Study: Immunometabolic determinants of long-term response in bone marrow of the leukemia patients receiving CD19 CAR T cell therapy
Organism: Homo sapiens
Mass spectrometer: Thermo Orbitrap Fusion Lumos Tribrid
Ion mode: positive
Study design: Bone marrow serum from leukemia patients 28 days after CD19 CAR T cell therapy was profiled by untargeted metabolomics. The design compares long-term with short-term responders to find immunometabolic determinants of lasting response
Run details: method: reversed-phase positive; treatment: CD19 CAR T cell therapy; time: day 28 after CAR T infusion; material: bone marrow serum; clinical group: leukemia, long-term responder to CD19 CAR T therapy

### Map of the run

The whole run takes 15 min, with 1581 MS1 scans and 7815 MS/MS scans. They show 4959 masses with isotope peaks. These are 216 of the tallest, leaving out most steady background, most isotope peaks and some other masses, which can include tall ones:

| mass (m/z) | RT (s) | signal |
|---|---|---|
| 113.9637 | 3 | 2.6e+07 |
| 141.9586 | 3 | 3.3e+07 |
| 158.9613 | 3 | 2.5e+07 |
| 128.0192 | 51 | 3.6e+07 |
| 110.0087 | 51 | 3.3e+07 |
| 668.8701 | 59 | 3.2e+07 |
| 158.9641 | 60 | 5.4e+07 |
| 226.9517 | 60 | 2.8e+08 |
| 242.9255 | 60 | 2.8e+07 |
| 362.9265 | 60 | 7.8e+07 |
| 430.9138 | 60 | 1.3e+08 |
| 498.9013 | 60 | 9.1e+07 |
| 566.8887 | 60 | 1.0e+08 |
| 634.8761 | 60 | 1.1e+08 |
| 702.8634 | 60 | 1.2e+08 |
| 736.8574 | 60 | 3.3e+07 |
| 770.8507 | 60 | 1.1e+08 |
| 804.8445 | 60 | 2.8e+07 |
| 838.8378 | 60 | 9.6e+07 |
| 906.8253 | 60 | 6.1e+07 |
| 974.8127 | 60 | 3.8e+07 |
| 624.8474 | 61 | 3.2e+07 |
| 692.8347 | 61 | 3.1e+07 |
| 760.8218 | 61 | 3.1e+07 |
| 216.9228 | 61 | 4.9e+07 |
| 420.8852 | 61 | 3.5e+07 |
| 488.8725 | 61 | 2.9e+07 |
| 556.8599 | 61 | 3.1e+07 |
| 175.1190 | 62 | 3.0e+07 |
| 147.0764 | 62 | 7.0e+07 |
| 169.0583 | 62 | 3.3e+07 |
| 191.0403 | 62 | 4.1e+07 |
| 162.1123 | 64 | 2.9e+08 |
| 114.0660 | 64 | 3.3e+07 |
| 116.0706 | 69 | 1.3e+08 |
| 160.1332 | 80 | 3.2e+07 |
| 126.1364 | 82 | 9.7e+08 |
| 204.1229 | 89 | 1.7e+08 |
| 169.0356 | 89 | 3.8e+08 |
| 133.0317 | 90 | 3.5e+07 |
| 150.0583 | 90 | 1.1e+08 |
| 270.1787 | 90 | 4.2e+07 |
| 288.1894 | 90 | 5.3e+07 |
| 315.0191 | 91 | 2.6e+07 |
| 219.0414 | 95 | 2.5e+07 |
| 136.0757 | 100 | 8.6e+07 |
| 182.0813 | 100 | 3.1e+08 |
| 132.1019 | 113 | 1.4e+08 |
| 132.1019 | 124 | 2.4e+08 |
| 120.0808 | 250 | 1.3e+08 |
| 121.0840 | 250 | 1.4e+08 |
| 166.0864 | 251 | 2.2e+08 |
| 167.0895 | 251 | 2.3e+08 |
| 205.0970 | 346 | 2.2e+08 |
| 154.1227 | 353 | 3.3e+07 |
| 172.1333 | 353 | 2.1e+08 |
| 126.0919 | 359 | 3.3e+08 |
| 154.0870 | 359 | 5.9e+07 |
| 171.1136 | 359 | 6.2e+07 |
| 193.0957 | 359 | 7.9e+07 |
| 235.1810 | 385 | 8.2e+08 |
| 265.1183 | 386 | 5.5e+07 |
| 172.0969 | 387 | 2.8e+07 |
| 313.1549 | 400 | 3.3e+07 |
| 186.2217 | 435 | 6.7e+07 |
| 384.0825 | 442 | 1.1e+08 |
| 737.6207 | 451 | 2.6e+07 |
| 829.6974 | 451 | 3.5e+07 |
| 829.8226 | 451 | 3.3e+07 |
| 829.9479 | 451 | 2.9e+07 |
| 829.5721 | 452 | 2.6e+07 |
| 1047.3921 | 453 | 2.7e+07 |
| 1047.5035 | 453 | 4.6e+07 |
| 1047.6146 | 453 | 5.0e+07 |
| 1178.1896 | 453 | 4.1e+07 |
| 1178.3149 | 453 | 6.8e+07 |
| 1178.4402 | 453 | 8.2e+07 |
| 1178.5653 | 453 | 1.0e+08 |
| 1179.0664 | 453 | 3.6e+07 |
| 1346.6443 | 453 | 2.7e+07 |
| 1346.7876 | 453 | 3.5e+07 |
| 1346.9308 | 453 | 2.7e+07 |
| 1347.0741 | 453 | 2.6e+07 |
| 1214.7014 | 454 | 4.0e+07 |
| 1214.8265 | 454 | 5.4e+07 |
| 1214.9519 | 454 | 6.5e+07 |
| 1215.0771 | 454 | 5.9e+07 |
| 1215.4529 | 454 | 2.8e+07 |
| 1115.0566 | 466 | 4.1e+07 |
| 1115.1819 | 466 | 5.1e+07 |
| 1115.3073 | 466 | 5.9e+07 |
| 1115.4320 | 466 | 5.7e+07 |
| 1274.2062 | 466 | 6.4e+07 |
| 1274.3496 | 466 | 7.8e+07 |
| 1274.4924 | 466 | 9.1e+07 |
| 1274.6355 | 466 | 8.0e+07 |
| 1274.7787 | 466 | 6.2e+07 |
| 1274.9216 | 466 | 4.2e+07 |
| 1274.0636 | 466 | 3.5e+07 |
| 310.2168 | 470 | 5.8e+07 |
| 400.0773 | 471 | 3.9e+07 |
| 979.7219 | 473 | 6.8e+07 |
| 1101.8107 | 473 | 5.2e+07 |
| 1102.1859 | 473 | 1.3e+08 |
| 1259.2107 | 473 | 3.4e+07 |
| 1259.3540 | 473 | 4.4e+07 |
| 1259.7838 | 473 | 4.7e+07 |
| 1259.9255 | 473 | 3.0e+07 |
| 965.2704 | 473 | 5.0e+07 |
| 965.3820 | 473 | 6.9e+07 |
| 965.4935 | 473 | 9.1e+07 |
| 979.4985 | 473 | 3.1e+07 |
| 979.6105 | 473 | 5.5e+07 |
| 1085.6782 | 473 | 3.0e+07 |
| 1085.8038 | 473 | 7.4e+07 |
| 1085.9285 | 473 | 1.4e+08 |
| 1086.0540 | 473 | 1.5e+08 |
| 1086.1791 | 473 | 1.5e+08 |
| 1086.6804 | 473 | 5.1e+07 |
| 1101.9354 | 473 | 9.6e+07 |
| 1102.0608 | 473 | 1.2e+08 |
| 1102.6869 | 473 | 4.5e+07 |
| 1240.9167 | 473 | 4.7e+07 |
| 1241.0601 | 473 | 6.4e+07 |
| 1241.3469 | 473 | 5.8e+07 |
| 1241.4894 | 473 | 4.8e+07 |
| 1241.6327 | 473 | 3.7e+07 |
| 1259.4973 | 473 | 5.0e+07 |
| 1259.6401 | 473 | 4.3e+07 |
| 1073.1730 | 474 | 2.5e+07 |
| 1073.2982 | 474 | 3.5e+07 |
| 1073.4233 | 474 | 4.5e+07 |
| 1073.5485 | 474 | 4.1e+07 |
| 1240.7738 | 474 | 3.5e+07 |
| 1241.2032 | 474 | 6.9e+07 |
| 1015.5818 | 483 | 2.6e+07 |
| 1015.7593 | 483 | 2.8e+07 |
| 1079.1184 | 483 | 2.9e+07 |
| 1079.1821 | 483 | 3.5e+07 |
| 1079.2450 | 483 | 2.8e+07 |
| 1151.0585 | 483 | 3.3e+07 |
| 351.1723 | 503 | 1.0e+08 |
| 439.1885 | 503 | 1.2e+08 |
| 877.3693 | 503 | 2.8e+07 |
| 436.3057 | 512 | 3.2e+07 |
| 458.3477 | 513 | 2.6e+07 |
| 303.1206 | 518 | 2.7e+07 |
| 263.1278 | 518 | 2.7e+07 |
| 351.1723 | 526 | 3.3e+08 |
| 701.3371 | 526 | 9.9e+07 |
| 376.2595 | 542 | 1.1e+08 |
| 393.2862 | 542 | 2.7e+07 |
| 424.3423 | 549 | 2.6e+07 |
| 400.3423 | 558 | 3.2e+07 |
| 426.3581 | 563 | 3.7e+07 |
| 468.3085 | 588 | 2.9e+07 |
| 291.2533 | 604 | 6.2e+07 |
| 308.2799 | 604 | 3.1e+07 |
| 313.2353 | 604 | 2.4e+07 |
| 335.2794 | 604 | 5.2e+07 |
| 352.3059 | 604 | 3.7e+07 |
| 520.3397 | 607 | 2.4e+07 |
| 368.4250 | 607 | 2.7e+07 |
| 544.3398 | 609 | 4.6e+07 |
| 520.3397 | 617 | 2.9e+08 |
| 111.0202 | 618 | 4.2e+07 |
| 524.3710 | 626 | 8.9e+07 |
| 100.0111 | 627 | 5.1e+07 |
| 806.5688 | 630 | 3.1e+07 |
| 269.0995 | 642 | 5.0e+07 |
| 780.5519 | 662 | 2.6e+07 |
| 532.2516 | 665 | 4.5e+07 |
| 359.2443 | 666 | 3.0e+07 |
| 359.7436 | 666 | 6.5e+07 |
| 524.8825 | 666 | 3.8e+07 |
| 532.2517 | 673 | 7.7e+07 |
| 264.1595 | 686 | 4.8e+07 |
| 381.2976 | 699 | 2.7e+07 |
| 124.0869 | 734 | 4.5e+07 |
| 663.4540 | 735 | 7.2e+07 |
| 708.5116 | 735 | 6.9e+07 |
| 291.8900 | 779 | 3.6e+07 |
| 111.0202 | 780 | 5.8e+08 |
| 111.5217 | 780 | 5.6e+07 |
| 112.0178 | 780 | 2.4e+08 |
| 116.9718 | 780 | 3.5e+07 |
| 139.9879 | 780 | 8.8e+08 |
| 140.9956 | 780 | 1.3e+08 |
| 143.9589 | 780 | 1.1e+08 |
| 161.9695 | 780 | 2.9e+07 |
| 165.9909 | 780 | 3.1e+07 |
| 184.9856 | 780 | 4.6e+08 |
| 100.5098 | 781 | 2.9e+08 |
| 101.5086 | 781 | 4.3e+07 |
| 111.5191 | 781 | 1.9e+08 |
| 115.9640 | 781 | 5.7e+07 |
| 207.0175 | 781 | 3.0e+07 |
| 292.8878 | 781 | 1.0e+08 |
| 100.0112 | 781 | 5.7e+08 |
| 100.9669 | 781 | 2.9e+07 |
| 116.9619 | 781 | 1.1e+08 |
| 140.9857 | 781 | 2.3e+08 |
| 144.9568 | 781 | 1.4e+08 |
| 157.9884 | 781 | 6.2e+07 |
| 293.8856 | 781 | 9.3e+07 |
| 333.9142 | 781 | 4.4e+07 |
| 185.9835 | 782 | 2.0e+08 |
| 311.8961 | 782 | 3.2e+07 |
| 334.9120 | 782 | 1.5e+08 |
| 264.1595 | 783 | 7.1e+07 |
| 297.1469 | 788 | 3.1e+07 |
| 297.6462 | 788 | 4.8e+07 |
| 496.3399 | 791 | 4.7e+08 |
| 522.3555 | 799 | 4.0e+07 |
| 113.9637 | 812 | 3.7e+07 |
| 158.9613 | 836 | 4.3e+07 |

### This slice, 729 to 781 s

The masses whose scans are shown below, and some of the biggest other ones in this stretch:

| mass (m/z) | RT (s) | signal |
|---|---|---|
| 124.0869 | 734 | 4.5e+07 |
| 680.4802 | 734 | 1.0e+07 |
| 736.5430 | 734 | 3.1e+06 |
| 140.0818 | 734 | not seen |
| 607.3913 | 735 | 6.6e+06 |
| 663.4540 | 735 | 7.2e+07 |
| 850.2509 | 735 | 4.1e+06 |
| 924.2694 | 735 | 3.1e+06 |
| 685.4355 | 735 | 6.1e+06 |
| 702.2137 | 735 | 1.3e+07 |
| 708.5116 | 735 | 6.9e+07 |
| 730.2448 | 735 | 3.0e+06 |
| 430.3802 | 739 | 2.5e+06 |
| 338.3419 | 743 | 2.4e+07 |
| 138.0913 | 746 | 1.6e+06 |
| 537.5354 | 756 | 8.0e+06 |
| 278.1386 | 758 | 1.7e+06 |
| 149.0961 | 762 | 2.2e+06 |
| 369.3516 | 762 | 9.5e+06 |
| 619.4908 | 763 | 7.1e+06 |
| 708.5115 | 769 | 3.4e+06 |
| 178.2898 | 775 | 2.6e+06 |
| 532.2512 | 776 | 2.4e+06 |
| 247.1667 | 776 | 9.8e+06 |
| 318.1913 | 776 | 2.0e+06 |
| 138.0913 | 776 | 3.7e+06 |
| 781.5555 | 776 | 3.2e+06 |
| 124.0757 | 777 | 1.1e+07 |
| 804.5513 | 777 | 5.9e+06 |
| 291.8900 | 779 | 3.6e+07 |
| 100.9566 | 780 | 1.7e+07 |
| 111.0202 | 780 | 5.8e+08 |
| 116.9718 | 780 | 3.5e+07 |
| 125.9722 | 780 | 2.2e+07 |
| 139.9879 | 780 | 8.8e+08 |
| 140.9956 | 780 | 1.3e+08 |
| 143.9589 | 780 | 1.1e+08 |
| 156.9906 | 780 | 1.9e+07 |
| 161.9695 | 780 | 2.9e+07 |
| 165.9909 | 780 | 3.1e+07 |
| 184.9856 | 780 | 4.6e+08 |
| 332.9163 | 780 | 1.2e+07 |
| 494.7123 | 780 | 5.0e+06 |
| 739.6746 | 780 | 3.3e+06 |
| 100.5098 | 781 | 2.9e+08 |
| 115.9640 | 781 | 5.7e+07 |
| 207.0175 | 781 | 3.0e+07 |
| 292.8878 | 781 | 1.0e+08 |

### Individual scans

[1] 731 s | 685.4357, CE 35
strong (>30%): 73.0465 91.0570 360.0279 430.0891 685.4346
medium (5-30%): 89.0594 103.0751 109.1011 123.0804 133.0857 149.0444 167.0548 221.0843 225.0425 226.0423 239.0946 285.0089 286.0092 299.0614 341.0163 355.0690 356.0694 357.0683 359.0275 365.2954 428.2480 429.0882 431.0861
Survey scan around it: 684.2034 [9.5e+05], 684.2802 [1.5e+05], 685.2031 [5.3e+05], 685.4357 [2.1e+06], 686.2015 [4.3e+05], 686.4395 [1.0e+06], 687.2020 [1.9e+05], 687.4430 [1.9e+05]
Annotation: Likely siloxane background ion.

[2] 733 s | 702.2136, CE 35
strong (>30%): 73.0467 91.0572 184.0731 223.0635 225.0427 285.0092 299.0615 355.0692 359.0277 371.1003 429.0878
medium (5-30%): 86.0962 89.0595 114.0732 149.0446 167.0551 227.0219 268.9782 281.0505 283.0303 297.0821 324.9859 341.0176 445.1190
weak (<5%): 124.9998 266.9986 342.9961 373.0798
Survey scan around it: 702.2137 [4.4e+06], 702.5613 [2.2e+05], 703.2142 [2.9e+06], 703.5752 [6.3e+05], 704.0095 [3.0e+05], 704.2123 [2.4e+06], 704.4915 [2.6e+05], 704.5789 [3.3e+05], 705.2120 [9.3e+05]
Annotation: By mass alone: 89.0595 C4H9O2+, 86.0962 C5H12N+. No formula scored well. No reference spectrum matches.

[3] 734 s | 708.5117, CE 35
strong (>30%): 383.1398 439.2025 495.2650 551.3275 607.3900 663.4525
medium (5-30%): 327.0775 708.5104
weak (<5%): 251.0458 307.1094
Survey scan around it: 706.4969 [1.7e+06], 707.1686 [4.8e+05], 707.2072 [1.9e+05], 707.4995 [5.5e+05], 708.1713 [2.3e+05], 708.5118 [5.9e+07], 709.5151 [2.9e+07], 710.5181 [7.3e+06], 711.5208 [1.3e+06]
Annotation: Mass differences fit C2H7N to 663.4525. Ranked ion formulas (unconfirmed): C44H71NO4P+ 0.35. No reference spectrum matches.

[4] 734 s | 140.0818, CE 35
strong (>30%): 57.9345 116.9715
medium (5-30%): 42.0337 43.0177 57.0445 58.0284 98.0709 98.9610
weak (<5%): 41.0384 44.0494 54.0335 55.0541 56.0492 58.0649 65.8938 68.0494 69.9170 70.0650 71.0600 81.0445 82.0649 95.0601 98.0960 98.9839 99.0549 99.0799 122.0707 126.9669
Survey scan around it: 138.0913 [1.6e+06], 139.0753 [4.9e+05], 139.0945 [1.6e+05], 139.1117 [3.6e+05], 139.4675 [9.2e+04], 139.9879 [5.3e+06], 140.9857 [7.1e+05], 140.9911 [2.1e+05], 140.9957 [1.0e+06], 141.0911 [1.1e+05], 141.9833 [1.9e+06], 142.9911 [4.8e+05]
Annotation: Ion formula probably C6H10N3O+. Some main peaks are unassigned, so the spectrum may be mixed.

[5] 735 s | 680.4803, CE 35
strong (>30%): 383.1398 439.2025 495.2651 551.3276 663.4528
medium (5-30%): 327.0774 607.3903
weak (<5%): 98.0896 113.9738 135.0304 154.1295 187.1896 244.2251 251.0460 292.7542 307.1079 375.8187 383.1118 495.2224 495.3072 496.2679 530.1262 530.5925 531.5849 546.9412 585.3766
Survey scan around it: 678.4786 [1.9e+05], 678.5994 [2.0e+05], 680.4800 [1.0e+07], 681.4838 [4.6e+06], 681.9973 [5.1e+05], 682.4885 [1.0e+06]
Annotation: Likely Tris(2,4-di-tert-butylphenyl)phosphate, CC(C)(C)c1ccc(OP(=O)(Oc2ccc(C(C)(C)C)cc2C(C)(C)C)Oc2ccc(C(C)(C)C)cc2C(C)(C)C)c(C(C)(C)C)c1 (C42H63O4P, [M+NH4]+). Likely class: Organic phosphoric acids and derivatives.
Fragment ions:
  663.4528 = C42H64O4P+ (loss of NH3)
  607.3903 = C38H56O4P+ (loss of C4H11N)
  551.3276 = C34H48O4P+ (loss of C8H19N)
  495.2651 = C30H40O4P+ (loss of C12H27N)
  439.2025 = C26H32O4P+
  383.1398 = C22H24O4P+
  327.0774 = C18H16O4P+
Possible structures for C42H63O4P [M+NH4]+ (probability):
  0.74 Tris(2,4-di-tert-butylphenyl)phosphate, CC(C)(C)c1ccc(OP(=O)(Oc2ccc(C(C)(C)C)cc2C(C)(C)C)Oc2ccc(C(C)(C)C)cc2C(C)(C)C)c(C(C)(C)C)c1
  0.26 something else

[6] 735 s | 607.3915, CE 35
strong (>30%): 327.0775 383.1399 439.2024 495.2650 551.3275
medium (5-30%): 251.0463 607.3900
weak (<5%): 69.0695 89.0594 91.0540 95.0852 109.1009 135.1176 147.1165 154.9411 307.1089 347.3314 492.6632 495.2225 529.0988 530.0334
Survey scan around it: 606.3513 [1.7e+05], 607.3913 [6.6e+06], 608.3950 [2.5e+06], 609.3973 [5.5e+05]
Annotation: Comes out with scan 5, which has this ion among its fragments, so it may be a piece formed before the scan. From this scan alone: C38H56O4P+; most likely C38H55O4P as [M+H]+. No structure assigned. Likely class: Organic phosphoric acids and derivatives.
Fragment ions:
  607.3900 = precursor
  551.3275 = C34H48O4P+ (loss of C4H8)
  495.2650 = C30H40O4P+ (loss of C8H16)
  439.2024 = C26H32O4P+ (loss of C12H24)
  383.1399 = C22H24O4P+
  327.0775 = C18H16O4P+
  251.0463 = C12H12O4P+
Possible structures for C38H55O4P [M+H]+ (probability):
  0.15 CC(C)(C)c1ccc(OP(=O)(Oc2ccc(C(C)(C)C)cc2C(C)(C)C)Oc2ccc(C(C)(C)C)cc2C(C)(C)C)cc1 (in silico)
  0.14 (2-tert-butylphenyl) bis(2,4-ditert-butylphenyl) phosphate, CC(C)(C)c1ccc(OP(=O)(Oc2ccccc2C(C)(C)C)Oc2ccc(C(C)(C)C)cc2C(C)(C)C)c(C(C)(C)C)c1
  0.71 something else

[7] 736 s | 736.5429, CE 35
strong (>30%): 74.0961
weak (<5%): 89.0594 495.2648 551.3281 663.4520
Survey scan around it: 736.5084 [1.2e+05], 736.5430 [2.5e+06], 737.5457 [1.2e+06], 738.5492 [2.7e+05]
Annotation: By mass alone: 74.0961 C4H12N+. Ranked ion formulas (unconfirmed): C46H75NO4P+ 0.36. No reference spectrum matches.

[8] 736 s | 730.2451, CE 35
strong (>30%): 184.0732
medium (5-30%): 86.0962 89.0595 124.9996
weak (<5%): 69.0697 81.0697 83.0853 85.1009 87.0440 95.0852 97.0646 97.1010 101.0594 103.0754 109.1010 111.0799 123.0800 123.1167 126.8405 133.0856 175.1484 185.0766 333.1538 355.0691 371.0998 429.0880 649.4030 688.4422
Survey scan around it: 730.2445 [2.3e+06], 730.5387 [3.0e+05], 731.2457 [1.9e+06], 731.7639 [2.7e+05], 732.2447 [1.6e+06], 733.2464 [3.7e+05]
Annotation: By mass alone: 89.0595 C4H9O2+, 86.0962 C5H12N+. No formula scored well. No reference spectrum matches.

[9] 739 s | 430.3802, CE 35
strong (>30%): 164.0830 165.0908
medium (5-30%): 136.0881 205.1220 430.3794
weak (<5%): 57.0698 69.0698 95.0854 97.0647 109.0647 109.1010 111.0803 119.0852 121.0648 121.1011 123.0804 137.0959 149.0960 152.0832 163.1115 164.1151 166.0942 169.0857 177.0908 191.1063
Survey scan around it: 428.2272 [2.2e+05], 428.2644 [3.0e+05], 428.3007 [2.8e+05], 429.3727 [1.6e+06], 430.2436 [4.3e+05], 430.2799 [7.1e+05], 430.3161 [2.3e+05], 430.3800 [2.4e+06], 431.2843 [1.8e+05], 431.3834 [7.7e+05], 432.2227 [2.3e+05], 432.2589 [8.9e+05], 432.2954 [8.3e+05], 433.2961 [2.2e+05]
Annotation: By mass alone: 165.0908 C10H13O2+. No formula scored well. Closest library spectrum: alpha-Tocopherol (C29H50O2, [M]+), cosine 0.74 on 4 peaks; too weak to name it.

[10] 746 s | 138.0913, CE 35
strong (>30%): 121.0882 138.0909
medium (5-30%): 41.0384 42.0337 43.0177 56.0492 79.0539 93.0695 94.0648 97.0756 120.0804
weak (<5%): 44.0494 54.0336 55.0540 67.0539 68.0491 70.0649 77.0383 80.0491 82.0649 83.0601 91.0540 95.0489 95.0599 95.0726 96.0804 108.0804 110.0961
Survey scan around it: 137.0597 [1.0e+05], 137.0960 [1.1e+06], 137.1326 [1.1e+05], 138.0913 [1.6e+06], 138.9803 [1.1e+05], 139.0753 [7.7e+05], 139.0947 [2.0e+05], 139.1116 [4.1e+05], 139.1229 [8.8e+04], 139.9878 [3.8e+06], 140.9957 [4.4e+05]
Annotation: Composition C8H12NO+; not identified further.
Fragment ions:
  138.0909 = precursor
  121.0882 = C8H11N+•
  120.0804 = C8H10N+ (loss of H2O)
  110.0961 = C7H12N+ (loss of CO)
  108.0804 = C7H10N+ (loss of CH2O)
  96.0804 = C6H10N+ (loss of C2H2O)
  95.0489 = C6H7O+ (loss of C2H5N)
  94.0648 = C6H8N+ (loss of C2H4O)
  93.0695 = C7H9+ (loss of CH3NO)
  91.0540 = C7H7+ (loss of CH5NO)
  82.0649 = C5H8N+ (loss of C3H4O)
  80.0491 = C5H6N+ (loss of C3H6O)
  79.0539 = C6H7+ (loss of C2H5NO)
  77.0383 = C6H5+ (loss of C2H7NO)
  70.0649 = C4H8N+ (loss of C4H4O)
  68.0491 = C4H6N+ (loss of C4H6O)
  67.0539 = C5H7+ (loss of C3H5NO)
  56.0492 = C3H6N+ (loss of C5H6O)
  55.0540 = C4H7+ (loss of C4H5NO)
  54.0336 = C3H4N+ (loss of C5H8O)
  44.0494 = C2H6N+ (loss of C6H6O)
  43.0177 = C2H3O+ (loss of C6H9N)
  42.0337 = C2H4N+ (loss of C6H8O)
  41.0384 = C3H5+ (loss of C5H7NO)
Possible structures for C8H12NO [M]+ (probability):
  0.12 1-hydroxy-2,4,6-trimethylpyridin-1-ium, Cc1cc(C)[n+](O)c(C)c1
  0.08 1-hydroxy-2,3,6-trimethylpyridin-1-ium, Cc1ccc(C)[n+](O)c1C
  0.07 1-hydroxy-3,4,5-trimethylpyridin-1-ium, Cc1c[n+](O)cc(C)c1C
  0.03 1-hydroxy-2,4,5-trimethylpyridin-1-ium, Cc1cc(C)[n+](O)cc1C
  0.03 1-hydroxy-2,3,5-trimethylpyridin-1-ium, Cc1cc(C)c(C)[n+](O)c1
  0.67 something else

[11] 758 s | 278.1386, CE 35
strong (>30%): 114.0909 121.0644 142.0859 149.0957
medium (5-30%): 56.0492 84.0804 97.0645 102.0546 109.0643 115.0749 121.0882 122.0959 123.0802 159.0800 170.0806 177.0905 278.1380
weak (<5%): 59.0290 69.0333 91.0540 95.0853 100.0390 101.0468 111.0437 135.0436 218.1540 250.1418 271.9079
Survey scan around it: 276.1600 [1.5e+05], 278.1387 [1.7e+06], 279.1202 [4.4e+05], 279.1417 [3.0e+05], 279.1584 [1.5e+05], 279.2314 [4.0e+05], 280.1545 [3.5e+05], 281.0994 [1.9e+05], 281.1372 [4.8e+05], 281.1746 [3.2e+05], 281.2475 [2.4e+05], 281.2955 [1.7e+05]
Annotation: Composition C15H20NO4+; not identified further. Likely class: Carboxylic acids and derivatives.
Fragment ions:
  278.1380 = precursor
  177.0905 = C11H13O2+ (loss of C4H7NO2)
  170.0806 = C8H12NO3+ (loss of C7H8O)
  159.0800 = C11H11O+ (loss of C4H9NO3)
  149.0957 = C10H13O+ (loss of C5H7NO3)
  142.0859 = C7H12NO2+ (loss of C8H8O2)
  123.0802 = C8H11O+ (loss of C7H9NO3)
  122.0959 = C8H12N+ (loss of C7H8O4)
  121.0644 = C8H9O+ (loss of C7H11NO3)
  115.0749 = C6H11O2+ (loss of C9H9NO2)
  114.0909 = C6H12NO+ (loss of C9H8O3)
  109.0643 = C7H9O+ (loss of C8H11NO3)
  102.0546 = C4H8NO2+ (loss of C11H12O2)
  100.0390 = C4H6NO2+ (loss of C11H14O2)
  97.0645 = C6H9O+ (loss of C9H11NO3)
  84.0804 = C5H10N+ (loss of C10H10O4)
  56.0492 = C3H6N+

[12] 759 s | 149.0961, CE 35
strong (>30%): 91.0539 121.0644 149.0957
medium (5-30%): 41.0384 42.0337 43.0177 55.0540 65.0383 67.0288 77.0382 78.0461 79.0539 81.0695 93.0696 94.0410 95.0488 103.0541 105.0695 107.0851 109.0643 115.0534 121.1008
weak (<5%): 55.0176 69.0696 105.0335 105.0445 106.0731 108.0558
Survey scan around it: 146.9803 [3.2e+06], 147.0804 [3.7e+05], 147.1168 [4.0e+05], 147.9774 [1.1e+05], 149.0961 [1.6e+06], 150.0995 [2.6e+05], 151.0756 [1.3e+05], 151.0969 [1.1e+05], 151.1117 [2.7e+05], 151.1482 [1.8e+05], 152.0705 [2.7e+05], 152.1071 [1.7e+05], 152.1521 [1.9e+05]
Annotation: Composition C10H13O+; not identified further. Possibly formed in the source.
Fragment ions:
  149.0957 = precursor
  121.1008 = C9H13+ (loss of CO)
  121.0644 = C8H9O+ (loss of C2H4)
  115.0534 = C9H7+
  109.0643 = C7H9O+ (loss of C3H4)
  107.0851 = C8H11+ (loss of C2H2O)
  105.0695 = C8H9+ (loss of C2H4O)
  103.0541 = C8H7+ (loss of C2H6O)
  95.0488 = C6H7O+ (loss of C4H6)
  94.0410 = C6H6O+•
  93.0696 = C7H9+ (loss of C3H4O)
  91.0539 = C7H7+ (loss of C3H6O)
  81.0695 = C6H9+ (loss of C4H4O)
  79.0539 = C6H7+ (loss of C4H6O)
  77.0382 = C6H5+ (loss of C4H8O)
  69.0696 = C5H9+ (loss of C5H4O)
  65.0383 = C5H5+ (loss of C5H8O)
  55.0540 = C4H7+ (loss of C6H6O)
  43.0177 = C2H3O+ (loss of C8H10)
  41.0384 = C3H5+ (loss of C7H8O)

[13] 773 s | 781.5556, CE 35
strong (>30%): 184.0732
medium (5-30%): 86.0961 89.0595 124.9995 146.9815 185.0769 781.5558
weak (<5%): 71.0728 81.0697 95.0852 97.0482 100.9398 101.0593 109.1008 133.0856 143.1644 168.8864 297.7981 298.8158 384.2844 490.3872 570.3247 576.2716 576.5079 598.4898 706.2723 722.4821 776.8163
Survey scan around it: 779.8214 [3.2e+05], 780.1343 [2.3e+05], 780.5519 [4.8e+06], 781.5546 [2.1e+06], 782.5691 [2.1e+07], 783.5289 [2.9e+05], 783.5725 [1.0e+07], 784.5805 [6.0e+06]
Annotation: Likely the lipid PC 36:5 (C44H78NO8P, [M+H]+). The selected precursor is its M+1 isotope peak.

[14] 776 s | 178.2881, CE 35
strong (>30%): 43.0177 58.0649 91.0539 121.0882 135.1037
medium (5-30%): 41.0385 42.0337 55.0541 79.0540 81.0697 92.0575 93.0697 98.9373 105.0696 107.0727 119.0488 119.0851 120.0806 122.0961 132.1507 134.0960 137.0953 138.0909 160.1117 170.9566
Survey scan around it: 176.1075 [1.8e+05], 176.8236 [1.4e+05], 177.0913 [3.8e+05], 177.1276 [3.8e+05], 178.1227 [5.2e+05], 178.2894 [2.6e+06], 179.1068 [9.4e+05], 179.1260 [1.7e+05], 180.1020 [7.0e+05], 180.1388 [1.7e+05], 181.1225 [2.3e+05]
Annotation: No formula scored well. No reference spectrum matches.

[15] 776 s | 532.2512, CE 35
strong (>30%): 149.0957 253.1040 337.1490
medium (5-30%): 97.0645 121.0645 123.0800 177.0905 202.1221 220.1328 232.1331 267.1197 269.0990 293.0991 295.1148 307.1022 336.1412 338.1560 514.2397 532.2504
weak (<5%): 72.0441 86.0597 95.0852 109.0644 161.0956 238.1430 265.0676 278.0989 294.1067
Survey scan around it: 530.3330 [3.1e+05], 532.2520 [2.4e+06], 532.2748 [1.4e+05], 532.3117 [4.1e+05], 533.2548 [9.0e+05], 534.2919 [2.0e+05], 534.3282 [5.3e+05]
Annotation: Mass differences fit H2O to 514.2397. Ranked ion formulas (unconfirmed): C26H39NNaO9+ 0.60. The first would be C26H39NO9 as [M+Na]+. Under C26H39NNaO9+: assigned product ions: 514.2397 C26H37NNaO8+, 338.1560 C15H25NNaO6+, 337.1490 C14H25O9+, 336.1412 C15H23NNaO6+, 307.1022 C12H19O9+, 295.1148 C13H20NaO6+, 293.0991 C13H18NaO6+, 269.0990 C11H18NaO6+, 267.1197 C12H20NaO5+, 265.0676 C11H14NaO6+, 253.1040 C11H18NaO5+, 238.1430 C13H20NO3+, 232.1331 C14H18NO2+, 220.1328 C13H18NO2+, 202.1221 C13H16NO+, 177.0905 C11H13O2+, 161.0956 C11H13O+, 149.0957 C10H13O+, 123.0800 C8H11O+, 121.0645 C8H9O+, 109.0644 C7H9O+, 97.0645 C6H9O+, 95.0852 C7H11+, 86.0597 C4H8NO+, 72.0441 C3H6NO+. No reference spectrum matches.

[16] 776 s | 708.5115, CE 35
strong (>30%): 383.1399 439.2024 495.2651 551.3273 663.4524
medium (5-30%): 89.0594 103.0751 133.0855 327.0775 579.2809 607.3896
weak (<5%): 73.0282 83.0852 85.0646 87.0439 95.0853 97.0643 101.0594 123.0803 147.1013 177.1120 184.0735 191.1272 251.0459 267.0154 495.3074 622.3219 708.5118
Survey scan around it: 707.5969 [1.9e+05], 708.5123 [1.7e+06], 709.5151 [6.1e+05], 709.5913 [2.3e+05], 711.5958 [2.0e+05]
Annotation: Mass differences fit C2H7N to 663.4524. By mass alone: 133.0855 C6H13O3+, 103.0751 C5H11O2+, 89.0594 C4H9O2+. Commonly read as 89.0594 (polyethylene glycol unit), though other structures fit. No formula scored well. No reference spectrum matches.

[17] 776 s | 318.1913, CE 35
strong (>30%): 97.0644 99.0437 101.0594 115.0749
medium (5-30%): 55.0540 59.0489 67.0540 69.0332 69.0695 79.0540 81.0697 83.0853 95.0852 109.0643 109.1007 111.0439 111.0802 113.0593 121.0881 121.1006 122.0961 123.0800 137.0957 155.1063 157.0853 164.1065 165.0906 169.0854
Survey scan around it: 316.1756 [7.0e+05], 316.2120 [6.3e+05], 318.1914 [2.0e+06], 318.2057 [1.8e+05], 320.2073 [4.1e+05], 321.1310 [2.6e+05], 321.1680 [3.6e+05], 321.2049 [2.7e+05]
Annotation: C15H28NO6+; most likely C15H24O6 as [M+NH4]+. No structure assigned.
Fragment ions:
  169.0854 = C9H13O3+ (loss of C6H15NO3)
  165.0906 = C10H13O2+
  164.1065 = C10H14NO+
  157.0853 = C8H13O3+ (loss of C7H15NO3)
  155.1063 = C9H15O2+ (loss of C6H13NO4)
  137.0957 = C9H13O+ (loss of C6H15NO5)
  123.0800 = C8H11O+ (loss of C7H17NO5)
  121.1006 = C9H13+ (loss of C6H15NO6)
  115.0749 = C6H11O2+
  113.0593 = C6H9O2+
  111.0802 = C7H11O+
  111.0439 = C6H7O2+
  109.1007 = C8H13+
  109.0643 = C7H9O+
  101.0594 = C5H9O2+
  99.0437 = C5H7O2+
  97.0644 = C6H9O+
  95.0852 = C7H11+
  83.0853 = C6H11+
  81.0697 = C6H9+
  79.0540 = C6H7+
  69.0695 = C5H9+
  69.0332 = C4H5O+
  67.0540 = C5H7+
  59.0489 = C3H7O+
  55.0540 = C4H7+
Possible structures for C15H24O6 [M+NH4]+ (probability):
  0.11 CC=COC1C(C2COC(C)(C)O2)OC2OC(C)(C)OC21
  0.89 something else

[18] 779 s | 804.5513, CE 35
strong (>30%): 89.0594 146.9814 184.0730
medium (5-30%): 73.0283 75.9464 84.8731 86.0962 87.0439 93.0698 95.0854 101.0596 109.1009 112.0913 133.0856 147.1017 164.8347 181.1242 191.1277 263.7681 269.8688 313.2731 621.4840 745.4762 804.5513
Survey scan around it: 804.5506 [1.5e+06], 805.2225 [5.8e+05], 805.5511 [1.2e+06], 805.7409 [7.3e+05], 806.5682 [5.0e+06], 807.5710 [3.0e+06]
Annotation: Ion formula probably C44H80NNaO8P+. Likely class: Glycerophospholipids. This scan alone may not settle the call.
Fragment ions:
  804.5513 = precursor
  745.4762 = C41H71NaO8P+ (loss of C3H9N)
  313.2731 = C19H37O3+
  191.1277 = C9H19O4+
  147.1017 = C7H15O3+
  146.9814 = C2H5NaO4P+
  109.1009 = C8H13+
  101.0596 = C5H9O2+
  95.0854 = C7H11+
  93.0698 = C7H9+
  87.0439 = C4H7O2+
  86.0962 = C5H12N+
  73.0283 = C3H5O2+

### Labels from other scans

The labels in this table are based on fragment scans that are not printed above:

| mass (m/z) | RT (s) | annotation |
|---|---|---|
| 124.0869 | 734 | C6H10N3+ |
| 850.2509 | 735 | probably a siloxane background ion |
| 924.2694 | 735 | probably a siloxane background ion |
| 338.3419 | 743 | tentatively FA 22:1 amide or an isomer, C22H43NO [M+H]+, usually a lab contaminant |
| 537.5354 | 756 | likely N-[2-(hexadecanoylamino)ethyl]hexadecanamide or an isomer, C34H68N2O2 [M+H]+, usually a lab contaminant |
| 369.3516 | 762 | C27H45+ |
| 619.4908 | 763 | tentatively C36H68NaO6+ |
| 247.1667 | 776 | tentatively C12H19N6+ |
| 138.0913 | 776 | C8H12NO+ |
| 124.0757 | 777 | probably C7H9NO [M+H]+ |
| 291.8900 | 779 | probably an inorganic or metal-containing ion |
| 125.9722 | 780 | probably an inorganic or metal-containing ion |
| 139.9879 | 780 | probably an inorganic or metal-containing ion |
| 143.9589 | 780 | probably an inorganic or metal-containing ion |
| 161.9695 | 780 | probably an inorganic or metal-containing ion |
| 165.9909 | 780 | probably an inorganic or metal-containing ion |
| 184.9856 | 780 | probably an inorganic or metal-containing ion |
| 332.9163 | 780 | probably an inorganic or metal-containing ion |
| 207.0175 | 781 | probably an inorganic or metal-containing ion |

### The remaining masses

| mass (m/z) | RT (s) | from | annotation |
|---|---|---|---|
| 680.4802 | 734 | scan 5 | likely Tris(2,4-di-tert-butylphenyl)phosphate, C42H63O4P [M+NH4]+, usually a lab contaminant |
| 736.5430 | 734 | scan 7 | not assigned |
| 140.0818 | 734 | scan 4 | tentatively C6H10N3O+ (the spectrum may be mixed) (not in the survey scan, so doubtful) |
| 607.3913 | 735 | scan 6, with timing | C38H56O4P+, probably an in-source fragment of the molecule that gives 680.4802 (likely Tris(2,4-di-tert-butylphenyl)phosphate), usually a lab contaminant |
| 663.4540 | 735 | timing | probably [M+H]+ of the molecule that gives 680.4802 (likely Tris(2,4-di-tert-butylphenyl)phosphate), usually a lab contaminant |
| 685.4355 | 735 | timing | probably [M+Na]+ of the molecule that gives 680.4802 (likely Tris(2,4-di-tert-butylphenyl)phosphate), usually a lab contaminant |
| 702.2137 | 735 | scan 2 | not assigned |
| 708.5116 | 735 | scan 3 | not assigned |
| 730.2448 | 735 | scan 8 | not assigned |
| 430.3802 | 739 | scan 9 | not assigned |
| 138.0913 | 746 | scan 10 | C8H12NO+ |
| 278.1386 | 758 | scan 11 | C15H20NO4+ |
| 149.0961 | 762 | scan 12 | C10H13O+ |
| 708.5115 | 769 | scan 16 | not assigned |
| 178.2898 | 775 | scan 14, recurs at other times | not assigned (perhaps background, or a peak's tail) |
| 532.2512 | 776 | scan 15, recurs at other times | not assigned (perhaps background, or a peak's tail) |
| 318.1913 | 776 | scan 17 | probably C15H24O6 [M+NH4]+ |
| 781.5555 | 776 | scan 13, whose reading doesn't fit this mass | not assigned |
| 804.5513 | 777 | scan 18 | tentatively C44H80NNaO8P+ |
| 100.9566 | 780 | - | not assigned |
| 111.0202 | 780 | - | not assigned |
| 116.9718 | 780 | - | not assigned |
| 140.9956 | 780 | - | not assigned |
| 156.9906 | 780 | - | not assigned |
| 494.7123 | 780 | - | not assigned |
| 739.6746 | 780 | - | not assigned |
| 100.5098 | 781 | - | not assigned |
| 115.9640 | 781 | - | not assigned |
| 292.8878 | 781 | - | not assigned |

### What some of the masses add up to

- At 734 s, 4 masses probably come from one molecule, likely Tris(2,4-di-tert-butylphenyl)phosphate (C42H63O4P), usually a lab contaminant: 680.4802 [M+NH4]+, 663.4540 [M+H]+, 685.4355 [M+Na]+ and 607.3913 fragment.